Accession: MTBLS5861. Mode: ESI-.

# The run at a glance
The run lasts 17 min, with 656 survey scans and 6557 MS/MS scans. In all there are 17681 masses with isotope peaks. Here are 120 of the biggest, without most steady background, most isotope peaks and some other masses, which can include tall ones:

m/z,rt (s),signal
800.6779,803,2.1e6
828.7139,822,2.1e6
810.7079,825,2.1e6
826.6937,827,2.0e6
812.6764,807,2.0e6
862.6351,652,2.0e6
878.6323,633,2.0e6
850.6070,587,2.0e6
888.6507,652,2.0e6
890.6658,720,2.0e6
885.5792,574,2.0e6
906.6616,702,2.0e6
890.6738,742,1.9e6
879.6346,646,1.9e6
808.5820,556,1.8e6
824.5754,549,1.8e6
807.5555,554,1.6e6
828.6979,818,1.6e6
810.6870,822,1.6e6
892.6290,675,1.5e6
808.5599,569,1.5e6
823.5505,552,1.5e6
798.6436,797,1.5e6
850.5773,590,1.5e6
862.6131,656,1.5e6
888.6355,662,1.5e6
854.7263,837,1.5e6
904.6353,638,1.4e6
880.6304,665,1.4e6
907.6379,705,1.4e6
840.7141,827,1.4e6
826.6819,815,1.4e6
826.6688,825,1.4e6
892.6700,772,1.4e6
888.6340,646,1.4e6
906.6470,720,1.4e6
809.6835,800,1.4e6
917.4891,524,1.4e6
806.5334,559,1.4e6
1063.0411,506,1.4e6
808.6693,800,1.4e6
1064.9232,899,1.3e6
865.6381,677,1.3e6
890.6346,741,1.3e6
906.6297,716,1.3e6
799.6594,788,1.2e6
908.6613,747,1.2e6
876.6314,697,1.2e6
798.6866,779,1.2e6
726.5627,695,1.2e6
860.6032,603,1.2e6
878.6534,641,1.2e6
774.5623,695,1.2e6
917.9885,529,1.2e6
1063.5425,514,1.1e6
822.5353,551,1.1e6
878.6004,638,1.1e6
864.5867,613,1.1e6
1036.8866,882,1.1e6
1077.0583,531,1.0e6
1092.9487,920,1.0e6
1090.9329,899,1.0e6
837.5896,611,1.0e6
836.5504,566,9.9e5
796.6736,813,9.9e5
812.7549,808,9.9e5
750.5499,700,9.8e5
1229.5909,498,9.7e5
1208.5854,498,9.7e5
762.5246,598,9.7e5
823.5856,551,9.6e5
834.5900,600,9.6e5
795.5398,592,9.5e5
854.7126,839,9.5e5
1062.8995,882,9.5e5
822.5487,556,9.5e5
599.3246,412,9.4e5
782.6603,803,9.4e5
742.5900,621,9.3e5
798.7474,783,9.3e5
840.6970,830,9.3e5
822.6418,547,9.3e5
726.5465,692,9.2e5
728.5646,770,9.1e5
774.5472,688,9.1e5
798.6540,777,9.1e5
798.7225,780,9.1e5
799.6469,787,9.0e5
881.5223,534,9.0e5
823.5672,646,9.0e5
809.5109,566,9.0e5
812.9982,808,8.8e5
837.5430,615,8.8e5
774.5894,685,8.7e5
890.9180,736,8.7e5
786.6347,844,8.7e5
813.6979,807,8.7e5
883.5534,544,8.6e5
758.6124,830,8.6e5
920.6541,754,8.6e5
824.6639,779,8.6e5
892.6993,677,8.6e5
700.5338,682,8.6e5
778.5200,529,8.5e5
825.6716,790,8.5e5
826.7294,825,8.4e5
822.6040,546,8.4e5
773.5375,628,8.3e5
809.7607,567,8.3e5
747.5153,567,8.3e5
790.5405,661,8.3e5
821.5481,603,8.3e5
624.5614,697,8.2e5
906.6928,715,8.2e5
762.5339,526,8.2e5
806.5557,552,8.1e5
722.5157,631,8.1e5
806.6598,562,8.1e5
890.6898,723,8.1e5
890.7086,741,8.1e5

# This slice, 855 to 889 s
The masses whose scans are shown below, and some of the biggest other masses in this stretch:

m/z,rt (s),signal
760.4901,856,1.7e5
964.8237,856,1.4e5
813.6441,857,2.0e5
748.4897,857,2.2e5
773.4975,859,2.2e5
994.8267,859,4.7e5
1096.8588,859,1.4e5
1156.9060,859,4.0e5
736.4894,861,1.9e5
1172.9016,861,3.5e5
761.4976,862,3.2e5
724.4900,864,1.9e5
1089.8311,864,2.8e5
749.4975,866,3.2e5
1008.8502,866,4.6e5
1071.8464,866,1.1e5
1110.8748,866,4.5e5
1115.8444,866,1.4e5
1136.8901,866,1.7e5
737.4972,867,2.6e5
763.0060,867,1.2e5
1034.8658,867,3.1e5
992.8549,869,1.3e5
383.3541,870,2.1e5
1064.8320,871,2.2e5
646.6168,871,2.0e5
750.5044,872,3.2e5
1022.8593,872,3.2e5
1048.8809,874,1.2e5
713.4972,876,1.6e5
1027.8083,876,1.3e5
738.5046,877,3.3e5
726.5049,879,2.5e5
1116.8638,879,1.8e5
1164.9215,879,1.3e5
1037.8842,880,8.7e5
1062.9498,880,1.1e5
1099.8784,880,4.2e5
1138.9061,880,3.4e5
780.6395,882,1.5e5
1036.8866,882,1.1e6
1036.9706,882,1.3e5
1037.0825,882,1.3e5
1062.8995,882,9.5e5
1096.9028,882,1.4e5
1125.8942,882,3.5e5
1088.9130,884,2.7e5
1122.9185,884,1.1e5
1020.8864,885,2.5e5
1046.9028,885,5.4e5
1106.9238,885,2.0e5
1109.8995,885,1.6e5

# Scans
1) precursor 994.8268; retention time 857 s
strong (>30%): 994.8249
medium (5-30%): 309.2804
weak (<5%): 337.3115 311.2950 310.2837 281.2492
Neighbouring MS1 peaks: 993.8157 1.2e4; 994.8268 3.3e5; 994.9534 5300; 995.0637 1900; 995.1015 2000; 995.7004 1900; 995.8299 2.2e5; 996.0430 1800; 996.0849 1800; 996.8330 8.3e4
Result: Tentative composition C59H113NO8P-.
Fragment ions: m/z 994.8249 C59H113NO8P- precursor | m/z 337.3115 C22H41O2- | m/z 311.2950 C20H39O2- | m/z 309.2804 C20H37O2- | m/z 281.2492 C18H33O2-
Chance of each structure for C59H114NO8P [M-H]-: 0.15 CCCCCCCCC=CCCCCCCCCCC(=O)OC(COC=CCCCCCCCCCCCCCCCC)COP(=O)(O)OCCNC(=O)CCCCCCCCCCCCCCC | 0.05 CCCCCCCCC=CCCCCCCCCCCOCC(COP(=O)(O)OCCNC(=O)CCCCCCCCCCCCC)OC(=O)CCCCCCCCCC=CCCCCCCCC | 0.04 CCCCCCCCC=CCCCCCCCCCC(=O)OC(COC=CCCCCCCCCCCCCCC)COP(=O)(O)OCCNC(=O)CCCCCCCCCCCCCCCCC | 0.76 not listed

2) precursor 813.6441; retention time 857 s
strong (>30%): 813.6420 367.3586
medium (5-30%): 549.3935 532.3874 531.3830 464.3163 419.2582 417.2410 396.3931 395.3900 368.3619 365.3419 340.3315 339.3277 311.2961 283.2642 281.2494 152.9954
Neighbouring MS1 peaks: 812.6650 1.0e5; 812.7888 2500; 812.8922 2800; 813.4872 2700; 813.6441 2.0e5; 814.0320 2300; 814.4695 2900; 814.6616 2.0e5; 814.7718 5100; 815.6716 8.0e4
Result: Tentative composition C47H90O8P-.
Fragment ions: m/z 813.6420 C47H90O8P- precursor | m/z 549.3935 C29H58O7P- | m/z 531.3830 C29H56O6P- | m/z 395.3900 C26H51O2- | m/z 367.3586 C24H47O2- | m/z 365.3419 C24H45O2- | m/z 339.3277 C22H43O2- | m/z 311.2961 C20H39O2- | m/z 283.2642 C18H35O2- | m/z 281.2494 C18H33O2- | m/z 152.9954 C3H6O5P-

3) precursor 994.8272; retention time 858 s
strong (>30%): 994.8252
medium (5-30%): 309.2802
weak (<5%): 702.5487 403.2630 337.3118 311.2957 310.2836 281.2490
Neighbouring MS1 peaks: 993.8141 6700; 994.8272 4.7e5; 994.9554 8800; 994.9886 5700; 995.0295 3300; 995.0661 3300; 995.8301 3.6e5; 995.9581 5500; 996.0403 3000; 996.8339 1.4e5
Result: Tentative composition C59H113NO8P-.
Fragment ions: m/z 994.8252 C59H113NO8P- precursor | m/z 702.5487 C39H77NO7P- | m/z 337.3118 C22H41O2- | m/z 311.2957 C20H39O2- | m/z 309.2802 C20H37O2- | m/z 281.2490 C18H33O2-
Chance of each structure for C59H114NO8P [M-H]-: 0.15 CCCCCCCCC=CCCCCCCCCCC(=O)OC(COC=CCCCCCCCCCCCCCCCC)COP(=O)(O)OCCNC(=O)CCCCCCCCCCCCCCC | 0.05 CCCCCCCCC=CCCCCCCCCCCOCC(COP(=O)(O)OCCNC(=O)CCCCCCCCCCCCC)OC(=O)CCCCCCCCCC=CCCCCCCCC | 0.04 CCCCCCCCC=CCCCCCCCCCC(=O)OC(COC=CCCCCCCCCCCCCCC)COP(=O)(O)OCCNC(=O)CCCCCCCCCCCCCCCCC | 0.76 not listed

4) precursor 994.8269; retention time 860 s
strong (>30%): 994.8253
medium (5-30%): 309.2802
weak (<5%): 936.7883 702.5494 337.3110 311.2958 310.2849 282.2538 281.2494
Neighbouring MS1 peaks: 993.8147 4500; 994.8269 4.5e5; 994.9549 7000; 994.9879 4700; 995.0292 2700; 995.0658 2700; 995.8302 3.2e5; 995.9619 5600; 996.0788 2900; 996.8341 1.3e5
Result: Tentative composition C59H113NO8P-.
Fragment ions: m/z 994.8253 C59H113NO8P- precursor | m/z 702.5494 C39H77NO7P- | m/z 337.3110 C22H41O2- | m/z 311.2958 C20H39O2- | m/z 309.2802 C20H37O2- | m/z 281.2494 C18H33O2-
Chance of each structure for C59H114NO8P [M-H]-: 0.15 CCCCCCCCC=CCCCCCCCCCC(=O)OC(COC=CCCCCCCCCCCCCCCCC)COP(=O)(O)OCCNC(=O)CCCCCCCCCCCCCCC | 0.05 CCCCCCCCC=CCCCCCCCCCCOCC(COP(=O)(O)OCCNC(=O)CCCCCCCCCCCCC)OC(=O)CCCCCCCCCC=CCCCCCCCC | 0.04 CCCCCCCCC=CCCCCCCCCCC(=O)OC(COC=CCCCCCCCCCCCCCC)COP(=O)(O)OCCNC(=O)CCCCCCCCCCCCCCCCC | 0.76 not listed

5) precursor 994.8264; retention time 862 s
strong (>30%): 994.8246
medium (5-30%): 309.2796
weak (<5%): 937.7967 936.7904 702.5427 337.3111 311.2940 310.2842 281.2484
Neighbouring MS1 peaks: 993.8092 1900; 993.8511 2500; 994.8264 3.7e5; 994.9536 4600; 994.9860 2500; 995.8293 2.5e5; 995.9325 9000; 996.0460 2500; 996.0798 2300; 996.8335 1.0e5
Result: Tentative composition C59H113NO8P-.
Fragment ions: m/z 994.8246 C59H113NO8P- precursor | m/z 937.7967 C57H110O7P- (C2H3NO lost) | m/z 702.5427 C39H77NO7P- | m/z 337.3111 C22H41O2- | m/z 311.2940 C20H39O2- | m/z 309.2796 C20H37O2- | m/z 281.2484 C18H33O2-
Chance of each structure for C59H114NO8P [M-H]-: 0.15 CCCCCCCCC=CCCCCCCCCCC(=O)OC(COC=CCCCCCCCCCCCCCCCC)COP(=O)(O)OCCNC(=O)CCCCCCCCCCCCCCC | 0.05 CCCCCCCCC=CCCCCCCCCCCOCC(COP(=O)(O)OCCNC(=O)CCCCCCCCCCCCC)OC(=O)CCCCCCCCCC=CCCCCCCCC | 0.04 CCCCCCCCC=CCCCCCCCCCC(=O)OC(COC=CCCCCCCCCCCCCCC)COP(=O)(O)OCCNC(=O)CCCCCCCCCCCCCCCCC | 0.76 not listed

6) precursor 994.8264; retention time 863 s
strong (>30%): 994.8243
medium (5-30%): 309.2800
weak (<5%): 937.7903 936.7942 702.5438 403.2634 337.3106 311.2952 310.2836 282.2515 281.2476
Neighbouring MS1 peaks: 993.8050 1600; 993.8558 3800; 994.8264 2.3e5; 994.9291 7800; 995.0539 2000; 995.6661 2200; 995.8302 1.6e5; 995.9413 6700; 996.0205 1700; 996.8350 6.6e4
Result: Tentative composition C59H113NO8P-.
Fragment ions: m/z 994.8243 C59H113NO8P- precursor | m/z 702.5438 C39H77NO7P- | m/z 337.3106 C22H41O2- | m/z 311.2952 C20H39O2- | m/z 309.2800 C20H37O2- | m/z 281.2476 C18H33O2-
Chance of each structure for C59H114NO8P [M-H]-: 0.15 CCCCCCCCC=CCCCCCCCCCC(=O)OC(COC=CCCCCCCCCCCCCCCCC)COP(=O)(O)OCCNC(=O)CCCCCCCCCCCCCCC | 0.05 CCCCCCCCC=CCCCCCCCCCCOCC(COP(=O)(O)OCCNC(=O)CCCCCCCCCCCCC)OC(=O)CCCCCCCCCC=CCCCCCCCC | 0.04 CCCCCCCCC=CCCCCCCCCCC(=O)OC(COC=CCCCCCCCCCCCCCC)COP(=O)(O)OCCNC(=O)CCCCCCCCCCCCCCCCC | 0.76 not listed

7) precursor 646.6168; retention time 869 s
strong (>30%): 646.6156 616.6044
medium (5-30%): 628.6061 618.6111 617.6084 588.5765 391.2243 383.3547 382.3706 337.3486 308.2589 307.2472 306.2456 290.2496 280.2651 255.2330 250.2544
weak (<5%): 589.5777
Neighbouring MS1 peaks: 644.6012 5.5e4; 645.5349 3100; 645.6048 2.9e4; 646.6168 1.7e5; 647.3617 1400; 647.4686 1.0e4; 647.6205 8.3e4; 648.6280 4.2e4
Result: Tentative composition C42H80NO3-.
Fragment ions: m/z 646.6156 C42H80NO3- precursor | m/z 628.6061 C42H78NO2- (H2O lost) | m/z 616.6044 C41H78NO2- (CH2O lost) | m/z 588.5765 C39H74NO2- (C3H6O lost) | m/z 383.3547 C24H47O3- | m/z 382.3706 C24H48NO2- | m/z 337.3486 C23H45O- | m/z 308.2589 C19H34NO2- | m/z 306.2456 C19H32NO2- | m/z 290.2496 C19H32NO- | m/z 280.2651 C18H34NO- | m/z 255.2330 C16H31O2- | m/z 250.2544 C17H32N-

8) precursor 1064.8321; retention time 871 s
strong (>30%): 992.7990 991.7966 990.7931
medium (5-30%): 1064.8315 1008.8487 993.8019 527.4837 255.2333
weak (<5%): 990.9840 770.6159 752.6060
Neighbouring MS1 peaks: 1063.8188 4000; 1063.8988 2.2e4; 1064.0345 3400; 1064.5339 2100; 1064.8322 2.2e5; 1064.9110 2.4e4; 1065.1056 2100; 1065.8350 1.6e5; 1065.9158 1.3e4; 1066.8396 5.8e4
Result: Tentatively the lipid PC 52:4 (C60H112NO8P, [M+CH3COO]-).
Fragment ions: m/z 1064.8315 C62H115NO10P- precursor | m/z 255.2333 C16H31O2-

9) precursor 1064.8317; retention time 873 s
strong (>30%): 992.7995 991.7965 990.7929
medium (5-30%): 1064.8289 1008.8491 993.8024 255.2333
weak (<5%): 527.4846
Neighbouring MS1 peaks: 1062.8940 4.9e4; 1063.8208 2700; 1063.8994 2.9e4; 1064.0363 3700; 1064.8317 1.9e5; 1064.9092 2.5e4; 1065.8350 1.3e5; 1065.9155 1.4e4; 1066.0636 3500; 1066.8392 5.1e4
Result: Tentatively the lipid PC 52:4 (C60H112NO8P, [M+CH3COO]-).
Fragment ions: m/z 1064.8289 C62H115NO10P- precursor | m/z 255.2333 C16H31O2-

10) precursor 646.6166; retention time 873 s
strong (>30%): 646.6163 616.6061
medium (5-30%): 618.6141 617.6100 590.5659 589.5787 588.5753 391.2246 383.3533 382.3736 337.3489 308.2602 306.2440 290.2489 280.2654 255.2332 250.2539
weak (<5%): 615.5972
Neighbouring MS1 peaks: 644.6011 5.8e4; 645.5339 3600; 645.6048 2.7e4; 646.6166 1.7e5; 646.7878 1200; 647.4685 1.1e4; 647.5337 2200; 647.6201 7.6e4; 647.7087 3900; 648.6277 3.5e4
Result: Tentative composition C42H80NO3-.
Fragment ions: m/z 646.6163 C42H80NO3- precursor | m/z 616.6061 C41H78NO2- (CH2O lost) | m/z 588.5753 C39H74NO2- (C3H6O lost) | m/z 383.3533 C24H47O3- | m/z 337.3489 C23H45O- | m/z 308.2602 C19H34NO2- | m/z 306.2440 C19H32NO2- | m/z 290.2489 C19H32NO- | m/z 280.2654 C18H34NO- | m/z 255.2332 C16H31O2- | m/z 250.2539 C17H32N-
Chance of each structure for C42H81NO3 [M-H]-: 0.19 CCCCCCCCCC=CCCC=CCC(CO)NC(=O)C(O)CCCCCCCCCCCCCCCCCCCCCC (in silico) | 0.81 not listed

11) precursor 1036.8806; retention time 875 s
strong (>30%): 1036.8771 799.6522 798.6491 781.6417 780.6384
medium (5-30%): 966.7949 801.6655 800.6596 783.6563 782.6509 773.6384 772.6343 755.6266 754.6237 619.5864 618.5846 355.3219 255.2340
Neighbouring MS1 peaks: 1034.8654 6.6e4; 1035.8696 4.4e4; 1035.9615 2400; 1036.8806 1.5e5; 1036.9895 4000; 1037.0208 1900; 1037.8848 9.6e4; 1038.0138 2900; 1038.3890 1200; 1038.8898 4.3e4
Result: Likely formula C62H119NO10 ([M-H]-, ion C62H118NO10-).
Fragment ions: m/z 1036.8771 C62H118NO10- precursor | m/z 966.7949 C57H108NO10- (C5H10 lost) | m/z 800.6596 C46H90NO9- | m/z 798.6491 C46H88NO9- | m/z 782.6509 C46H88NO8- | m/z 780.6384 C46H86NO8- | m/z 772.6343 C44H86NO9- | m/z 754.6237 C44H84NO8- | m/z 618.5846 C40H76NO3- | m/z 355.3219 C22H43O3- | m/z 255.2340 C16H31O2-
Chance of each structure for C62H119NO10 [M-H]-: 0.21 CCCCCCCCCCCCCC=CC(O)C(COC1OC(CO)C(O)C(O)C1OC(=O)CCCCCCCCCCCCCCC)NC(=O)C(O)CCCCCCCCCCCCCCCCCCCC | 0.05 CCCCCCCCCCCC=CC(O)C(COC1OC(CO)C(O)C(O)C1OC(=O)CCCCCCCCCCCCCCC)NC(=O)C(O)CCCCCCCCCCCCCCCCCCCCCC | 0.74 not listed

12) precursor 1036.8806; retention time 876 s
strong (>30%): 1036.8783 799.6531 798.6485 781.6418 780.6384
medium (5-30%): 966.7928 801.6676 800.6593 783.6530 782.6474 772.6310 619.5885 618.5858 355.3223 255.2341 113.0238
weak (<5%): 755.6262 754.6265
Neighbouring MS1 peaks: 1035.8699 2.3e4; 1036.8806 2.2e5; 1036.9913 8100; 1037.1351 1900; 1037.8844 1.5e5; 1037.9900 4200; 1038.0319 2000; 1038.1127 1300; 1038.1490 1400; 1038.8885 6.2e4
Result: Likely formula C62H119NO10 ([M-H]-, ion C62H118NO10-).
Fragment ions: m/z 1036.8783 C62H118NO10- precursor | m/z 966.7928 C57H108NO10- (C5H10 lost) | m/z 798.6485 C46H88NO9- | m/z 780.6384 C46H86NO8- | m/z 772.6310 C44H86NO9- | m/z 754.6265 C44H84NO8- | m/z 618.5858 C40H76NO3- | m/z 355.3223 C22H43O3- | m/z 255.2341 C16H31O2- | m/z 113.0238 C5H5O3-
Chance of each structure for C62H119NO10 [M-H]-: 0.21 CCCCCCCCCCCCCC=CC(O)C(COC1OC(CO)C(O)C(O)C1OC(=O)CCCCCCCCCCCCCCC)NC(=O)C(O)CCCCCCCCCCCCCCCCCCCC | 0.05 CCCCCCCCCCCC=CC(O)C(COC1OC(CO)C(O)C(O)C1OC(=O)CCCCCCCCCCCCCCC)NC(=O)C(O)CCCCCCCCCCCCCCCCCCCCCC | 0.74 not listed

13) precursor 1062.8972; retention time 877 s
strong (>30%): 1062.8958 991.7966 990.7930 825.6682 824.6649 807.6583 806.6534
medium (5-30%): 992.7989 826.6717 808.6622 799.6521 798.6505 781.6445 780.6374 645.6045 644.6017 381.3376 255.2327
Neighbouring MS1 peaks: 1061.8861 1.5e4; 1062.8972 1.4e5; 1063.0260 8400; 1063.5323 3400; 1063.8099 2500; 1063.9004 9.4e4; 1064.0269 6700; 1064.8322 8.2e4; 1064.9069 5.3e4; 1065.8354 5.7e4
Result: Likely formula C64H121NO10 ([M-H]-, ion C64H120NO10-).
Fragment ions: m/z 1062.8958 C64H120NO10- precursor | m/z 990.7930 C59H108NO10- (C5H12 lost) | m/z 824.6649 C48H90NO9- | m/z 806.6534 C48H88NO8- | m/z 798.6505 C46H88NO9- | m/z 780.6374 C46H86NO8- | m/z 645.6045 C39H81O6- | m/z 644.6017 C42H78NO3- | m/z 381.3376 C24H45O3- | m/z 255.2327 C16H31O2-

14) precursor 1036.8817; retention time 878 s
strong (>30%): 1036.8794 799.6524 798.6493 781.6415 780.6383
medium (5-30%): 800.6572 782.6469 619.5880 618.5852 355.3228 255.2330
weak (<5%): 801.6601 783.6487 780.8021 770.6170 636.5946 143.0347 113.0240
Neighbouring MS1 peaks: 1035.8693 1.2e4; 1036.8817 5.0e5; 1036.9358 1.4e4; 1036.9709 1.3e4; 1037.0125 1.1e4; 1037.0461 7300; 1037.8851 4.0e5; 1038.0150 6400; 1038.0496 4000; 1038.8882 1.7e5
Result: Likely formula C62H119NO10 ([M-H]-, ion C62H118NO10-).
Fragment ions: m/z 1036.8794 C62H118NO10- precursor | m/z 798.6493 C46H88NO9- | m/z 780.8021 C54H102NO- | m/z 780.6383 C46H86NO8- | m/z 770.6170 C44H84NO9- | m/z 636.5946 C40H78NO4- | m/z 618.5852 C40H76NO3- | m/z 355.3228 C22H43O3- | m/z 255.2330 C16H31O2- | m/z 113.0240 C5H5O3-
Chance of each structure for C62H119NO10 [M-H]-: 0.21 CCCCCCCCCCCCCC=CC(O)C(COC1OC(CO)C(O)C(O)C1OC(=O)CCCCCCCCCCCCCCC)NC(=O)C(O)CCCCCCCCCCCCCCCCCCCC | 0.05 CCCCCCCCCCCC=CC(O)C(COC1OC(CO)C(O)C(O)C1OC(=O)CCCCCCCCCCCCCCC)NC(=O)C(O)CCCCCCCCCCCCCCCCCCCCCC | 0.74 not listed

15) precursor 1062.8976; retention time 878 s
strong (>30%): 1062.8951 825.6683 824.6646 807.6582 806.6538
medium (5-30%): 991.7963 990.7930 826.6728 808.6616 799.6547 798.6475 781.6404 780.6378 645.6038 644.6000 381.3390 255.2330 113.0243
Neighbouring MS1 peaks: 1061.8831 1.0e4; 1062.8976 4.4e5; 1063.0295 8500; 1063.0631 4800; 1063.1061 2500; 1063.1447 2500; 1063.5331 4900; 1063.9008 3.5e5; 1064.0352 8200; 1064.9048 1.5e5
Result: Likely formula C64H121NO10 ([M-H]-, ion C64H120NO10-).
Fragment ions: m/z 1062.8951 C64H120NO10- precursor | m/z 990.7930 C59H108NO10- (C5H12 lost) | m/z 824.6646 C48H90NO9- | m/z 806.6538 C48H88NO8- | m/z 798.6475 C46H88NO9- | m/z 780.6378 C46H86NO8- | m/z 644.6000 C42H78NO3- | m/z 381.3390 C24H45O3- | m/z 255.2330 C16H31O2- | m/z 113.0243 C5H5O3-

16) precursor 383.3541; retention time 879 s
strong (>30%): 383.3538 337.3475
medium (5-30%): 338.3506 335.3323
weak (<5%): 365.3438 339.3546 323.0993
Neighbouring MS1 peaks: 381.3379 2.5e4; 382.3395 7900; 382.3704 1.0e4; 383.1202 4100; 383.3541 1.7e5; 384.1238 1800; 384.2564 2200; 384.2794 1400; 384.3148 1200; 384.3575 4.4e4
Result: The ion is C24H47O3-. A better scan would help confirm this.
Fragment ions: m/z 383.3538 C24H47O3- precursor | m/z 337.3475 C23H45O- (CH2O2 lost) | m/z 335.3323 C23H43O- (CH4O2 lost)

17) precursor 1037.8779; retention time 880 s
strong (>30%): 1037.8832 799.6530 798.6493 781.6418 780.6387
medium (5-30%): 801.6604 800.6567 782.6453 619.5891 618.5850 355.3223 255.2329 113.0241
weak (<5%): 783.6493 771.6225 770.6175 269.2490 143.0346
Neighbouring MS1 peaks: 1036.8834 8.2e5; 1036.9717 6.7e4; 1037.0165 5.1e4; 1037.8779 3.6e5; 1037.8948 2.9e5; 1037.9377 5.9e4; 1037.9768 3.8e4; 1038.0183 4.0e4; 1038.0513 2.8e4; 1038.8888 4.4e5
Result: Likely formula C62H119NO10 ([M-H]-, ion C62H118NO10-). What was isolated is the M+1 isotope of that ion. The spectrum may be mixed.

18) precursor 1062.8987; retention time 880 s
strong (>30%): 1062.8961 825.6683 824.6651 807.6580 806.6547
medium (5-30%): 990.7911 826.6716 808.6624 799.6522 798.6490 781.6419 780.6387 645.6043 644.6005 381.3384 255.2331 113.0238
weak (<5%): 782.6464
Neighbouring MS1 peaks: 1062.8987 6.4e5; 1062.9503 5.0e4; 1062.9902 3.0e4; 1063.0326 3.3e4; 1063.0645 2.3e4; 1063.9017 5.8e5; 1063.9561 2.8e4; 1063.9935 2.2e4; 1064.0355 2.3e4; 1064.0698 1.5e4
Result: Likely formula C64H121NO10 ([M-H]-, ion C64H120NO10-).
Fragment ions: m/z 1062.8961 C64H120NO10- precursor | m/z 990.7911 C59H108NO10- (C5H12 lost) | m/z 824.6651 C48H90NO9- | m/z 806.6547 C48H88NO8- | m/z 798.6490 C46H88NO9- | m/z 780.6387 C46H86NO8- | m/z 644.6005 C42H78NO3- | m/z 381.3384 C24H45O3- | m/z 255.2331 C16H31O2- | m/z 113.0238 C5H5O3-

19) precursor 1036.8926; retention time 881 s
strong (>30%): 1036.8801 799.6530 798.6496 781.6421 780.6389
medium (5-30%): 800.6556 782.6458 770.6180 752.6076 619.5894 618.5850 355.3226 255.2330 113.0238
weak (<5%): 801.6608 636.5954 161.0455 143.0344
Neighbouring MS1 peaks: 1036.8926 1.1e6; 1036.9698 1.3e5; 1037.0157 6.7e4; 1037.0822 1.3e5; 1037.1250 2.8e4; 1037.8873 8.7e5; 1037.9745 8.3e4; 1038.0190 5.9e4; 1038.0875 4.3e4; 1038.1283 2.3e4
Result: Likely formula C62H119NO10 ([M-H]-, ion C62H118NO10-).
Fragment ions: m/z 1036.8801 C62H118NO10- precursor | m/z 798.6496 C46H88NO9- | m/z 780.6389 C46H86NO8- | m/z 770.6180 C44H84NO9- | m/z 752.6076 C44H82NO8- | m/z 636.5954 C40H78NO4- | m/z 618.5850 C40H76NO3- | m/z 355.3226 C22H43O3- | m/z 255.2330 C16H31O2- | m/z 161.0455 C6H9O5- | m/z 143.0344 C6H7O4- | m/z 113.0238 C5H5O3-
Chance of each structure for C62H119NO10 [M-H]-: 0.21 CCCCCCCCCCCCCC=CC(O)C(COC1OC(CO)C(O)C(O)C1OC(=O)CCCCCCCCCCCCCCC)NC(=O)C(O)CCCCCCCCCCCCCCCCCCCC | 0.05 CCCCCCCCCCCC=CC(O)C(COC1OC(CO)C(O)C(O)C1OC(=O)CCCCCCCCCCCCCCC)NC(=O)C(O)CCCCCCCCCCCCCCCCCCCCCC | 0.74 not listed

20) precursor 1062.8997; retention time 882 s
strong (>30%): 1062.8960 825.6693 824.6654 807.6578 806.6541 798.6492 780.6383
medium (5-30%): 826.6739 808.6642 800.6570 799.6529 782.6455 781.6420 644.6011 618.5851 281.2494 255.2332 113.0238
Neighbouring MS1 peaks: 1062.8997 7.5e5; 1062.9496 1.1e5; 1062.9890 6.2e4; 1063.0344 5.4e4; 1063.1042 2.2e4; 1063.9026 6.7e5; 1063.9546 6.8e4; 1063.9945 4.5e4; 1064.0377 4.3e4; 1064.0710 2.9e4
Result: Likely formula C64H121NO10 ([M-H]-, ion C64H120NO10-).
Fragment ions: m/z 1062.8960 C64H120NO10- precursor | m/z 824.6654 C48H90NO9- | m/z 808.6642 C48H90NO8- | m/z 806.6541 C48H88NO8- | m/z 798.6492 C46H88NO9- | m/z 780.6383 C46H86NO8- | m/z 644.6011 C42H78NO3- | m/z 618.5851 C40H76NO3- | m/z 281.2494 C18H33O2- | m/z 255.2332 C16H31O2- | m/z 113.0238 C5H5O3-

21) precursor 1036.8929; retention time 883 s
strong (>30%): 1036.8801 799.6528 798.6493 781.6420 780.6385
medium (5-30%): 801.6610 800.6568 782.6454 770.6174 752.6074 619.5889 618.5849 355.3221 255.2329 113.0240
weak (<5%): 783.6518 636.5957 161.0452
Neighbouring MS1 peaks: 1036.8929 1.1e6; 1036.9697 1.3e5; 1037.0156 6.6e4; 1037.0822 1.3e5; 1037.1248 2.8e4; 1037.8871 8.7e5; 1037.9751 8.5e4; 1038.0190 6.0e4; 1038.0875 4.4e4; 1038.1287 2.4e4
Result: Likely formula C62H119NO10 ([M-H]-, ion C62H118NO10-).
Fragment ions: m/z 1036.8801 C62H118NO10- precursor | m/z 798.6493 C46H88NO9- | m/z 780.6385 C46H86NO8- | m/z 770.6174 C44H84NO9- | m/z 752.6074 C44H82NO8- | m/z 636.5957 C40H78NO4- | m/z 618.5849 C40H76NO3- | m/z 355.3221 C22H43O3- | m/z 255.2329 C16H31O2- | m/z 161.0452 C6H9O5- | m/z 113.0240 C5H5O3-
Chance of each structure for C62H119NO10 [M-H]-: 0.21 CCCCCCCCCCCCCC=CC(O)C(COC1OC(CO)C(O)C(O)C1OC(=O)CCCCCCCCCCCCCCC)NC(=O)C(O)CCCCCCCCCCCCCCCCCCCC | 0.05 CCCCCCCCCCCC=CC(O)C(COC1OC(CO)C(O)C(O)C1OC(=O)CCCCCCCCCCCCCCC)NC(=O)C(O)CCCCCCCCCCCCCCCCCCCCCC | 0.74 not listed

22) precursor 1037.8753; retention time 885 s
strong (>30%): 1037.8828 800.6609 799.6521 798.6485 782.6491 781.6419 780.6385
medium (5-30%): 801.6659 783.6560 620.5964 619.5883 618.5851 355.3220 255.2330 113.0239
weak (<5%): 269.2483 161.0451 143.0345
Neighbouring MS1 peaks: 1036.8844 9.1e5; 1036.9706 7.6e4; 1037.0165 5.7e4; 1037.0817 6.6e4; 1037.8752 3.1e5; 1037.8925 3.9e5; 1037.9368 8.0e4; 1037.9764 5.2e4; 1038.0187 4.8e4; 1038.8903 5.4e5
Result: Tentative composition C62H118NO10-. What was isolated is the M+1 isotope of that ion. The spectrum may be mixed.

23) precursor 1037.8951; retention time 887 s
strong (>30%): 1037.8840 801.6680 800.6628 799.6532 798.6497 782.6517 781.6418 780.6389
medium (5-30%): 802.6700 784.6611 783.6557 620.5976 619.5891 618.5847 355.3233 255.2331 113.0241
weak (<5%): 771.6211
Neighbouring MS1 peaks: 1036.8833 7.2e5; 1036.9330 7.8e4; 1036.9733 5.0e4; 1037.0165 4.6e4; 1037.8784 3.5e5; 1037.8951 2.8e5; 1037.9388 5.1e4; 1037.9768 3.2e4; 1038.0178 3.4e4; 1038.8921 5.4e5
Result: Likely formula C62H119NO10 ([M-H]-, ion C62H118NO10-). What was isolated is the M+1 isotope of that ion. The spectrum may be mixed.

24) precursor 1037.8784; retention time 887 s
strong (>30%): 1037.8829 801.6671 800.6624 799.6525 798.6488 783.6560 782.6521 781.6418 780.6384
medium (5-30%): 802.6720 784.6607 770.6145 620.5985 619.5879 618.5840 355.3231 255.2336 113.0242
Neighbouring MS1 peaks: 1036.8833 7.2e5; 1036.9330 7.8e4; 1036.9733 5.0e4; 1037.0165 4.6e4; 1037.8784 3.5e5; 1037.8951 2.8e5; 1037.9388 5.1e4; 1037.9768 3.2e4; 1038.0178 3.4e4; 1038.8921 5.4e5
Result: Tentatively CCCCCCCCCCCCCC=CC(O)C(COC1OC(CO)C(O)C(O)C1OC(=O)CCCCCCCCCCCCC)NC(=O)C(O)CCCCCCCCCCCCCCCCCCCCCC or a related isomer (C62H119NO10, [M-H]-). What was isolated is the M+1 isotope of that ion. The spectrum may be mixed.

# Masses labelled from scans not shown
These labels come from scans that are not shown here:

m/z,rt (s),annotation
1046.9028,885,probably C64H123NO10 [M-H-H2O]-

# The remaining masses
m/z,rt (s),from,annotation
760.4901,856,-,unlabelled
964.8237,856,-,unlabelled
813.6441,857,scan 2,tentatively C47H90O8P-
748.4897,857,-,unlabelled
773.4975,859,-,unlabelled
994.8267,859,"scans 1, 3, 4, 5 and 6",tentatively C59H113NO8P-
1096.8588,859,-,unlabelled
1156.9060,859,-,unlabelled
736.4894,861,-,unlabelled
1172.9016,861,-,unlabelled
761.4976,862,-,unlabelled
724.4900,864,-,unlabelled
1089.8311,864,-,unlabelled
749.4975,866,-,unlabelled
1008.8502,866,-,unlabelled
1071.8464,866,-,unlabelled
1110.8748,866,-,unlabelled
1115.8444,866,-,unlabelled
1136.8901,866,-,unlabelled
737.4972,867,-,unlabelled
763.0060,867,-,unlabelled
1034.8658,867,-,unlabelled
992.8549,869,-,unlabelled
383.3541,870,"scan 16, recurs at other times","probably C24H47O3- (perhaps background, or a peak's tail)"
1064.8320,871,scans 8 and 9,"tentatively PC 52:4, C60H112NO8P [M+CH3COO]-"
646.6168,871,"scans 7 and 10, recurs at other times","tentatively C42H80NO3- (perhaps background, or a peak's tail)"
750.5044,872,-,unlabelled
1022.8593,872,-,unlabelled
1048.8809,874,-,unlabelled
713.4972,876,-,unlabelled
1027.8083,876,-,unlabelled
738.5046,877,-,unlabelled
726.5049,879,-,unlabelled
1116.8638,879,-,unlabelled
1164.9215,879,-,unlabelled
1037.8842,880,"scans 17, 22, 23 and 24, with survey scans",probably an isotope peak of 1036.8866
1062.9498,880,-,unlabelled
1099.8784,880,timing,probably [M+NO3]- of the molecule that gives 1036.8866 (C62H119NO10)
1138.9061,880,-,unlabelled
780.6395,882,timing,probably an in-source fragment of the molecule that gives 1036.8866 (C62H119NO10)
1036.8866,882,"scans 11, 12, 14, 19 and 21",probably C62H119NO10 [M-H]-
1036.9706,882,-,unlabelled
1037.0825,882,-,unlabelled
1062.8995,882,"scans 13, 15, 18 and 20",probably C64H121NO10 [M-H]-
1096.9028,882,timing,probably [M+CH3COO]- of the molecule that gives 1036.8866 (C62H119NO10)
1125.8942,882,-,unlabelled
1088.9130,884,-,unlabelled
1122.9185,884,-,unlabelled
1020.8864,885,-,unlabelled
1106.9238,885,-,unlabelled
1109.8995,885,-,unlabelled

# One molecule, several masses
- At 882 s, 4 masses probably come from one molecule, C62H119NO10: 1036.8866 [M-H]-, 1096.9028 [M+CH3COO]-, 1099.8784 [M+NO3]- and 780.6395 fragment.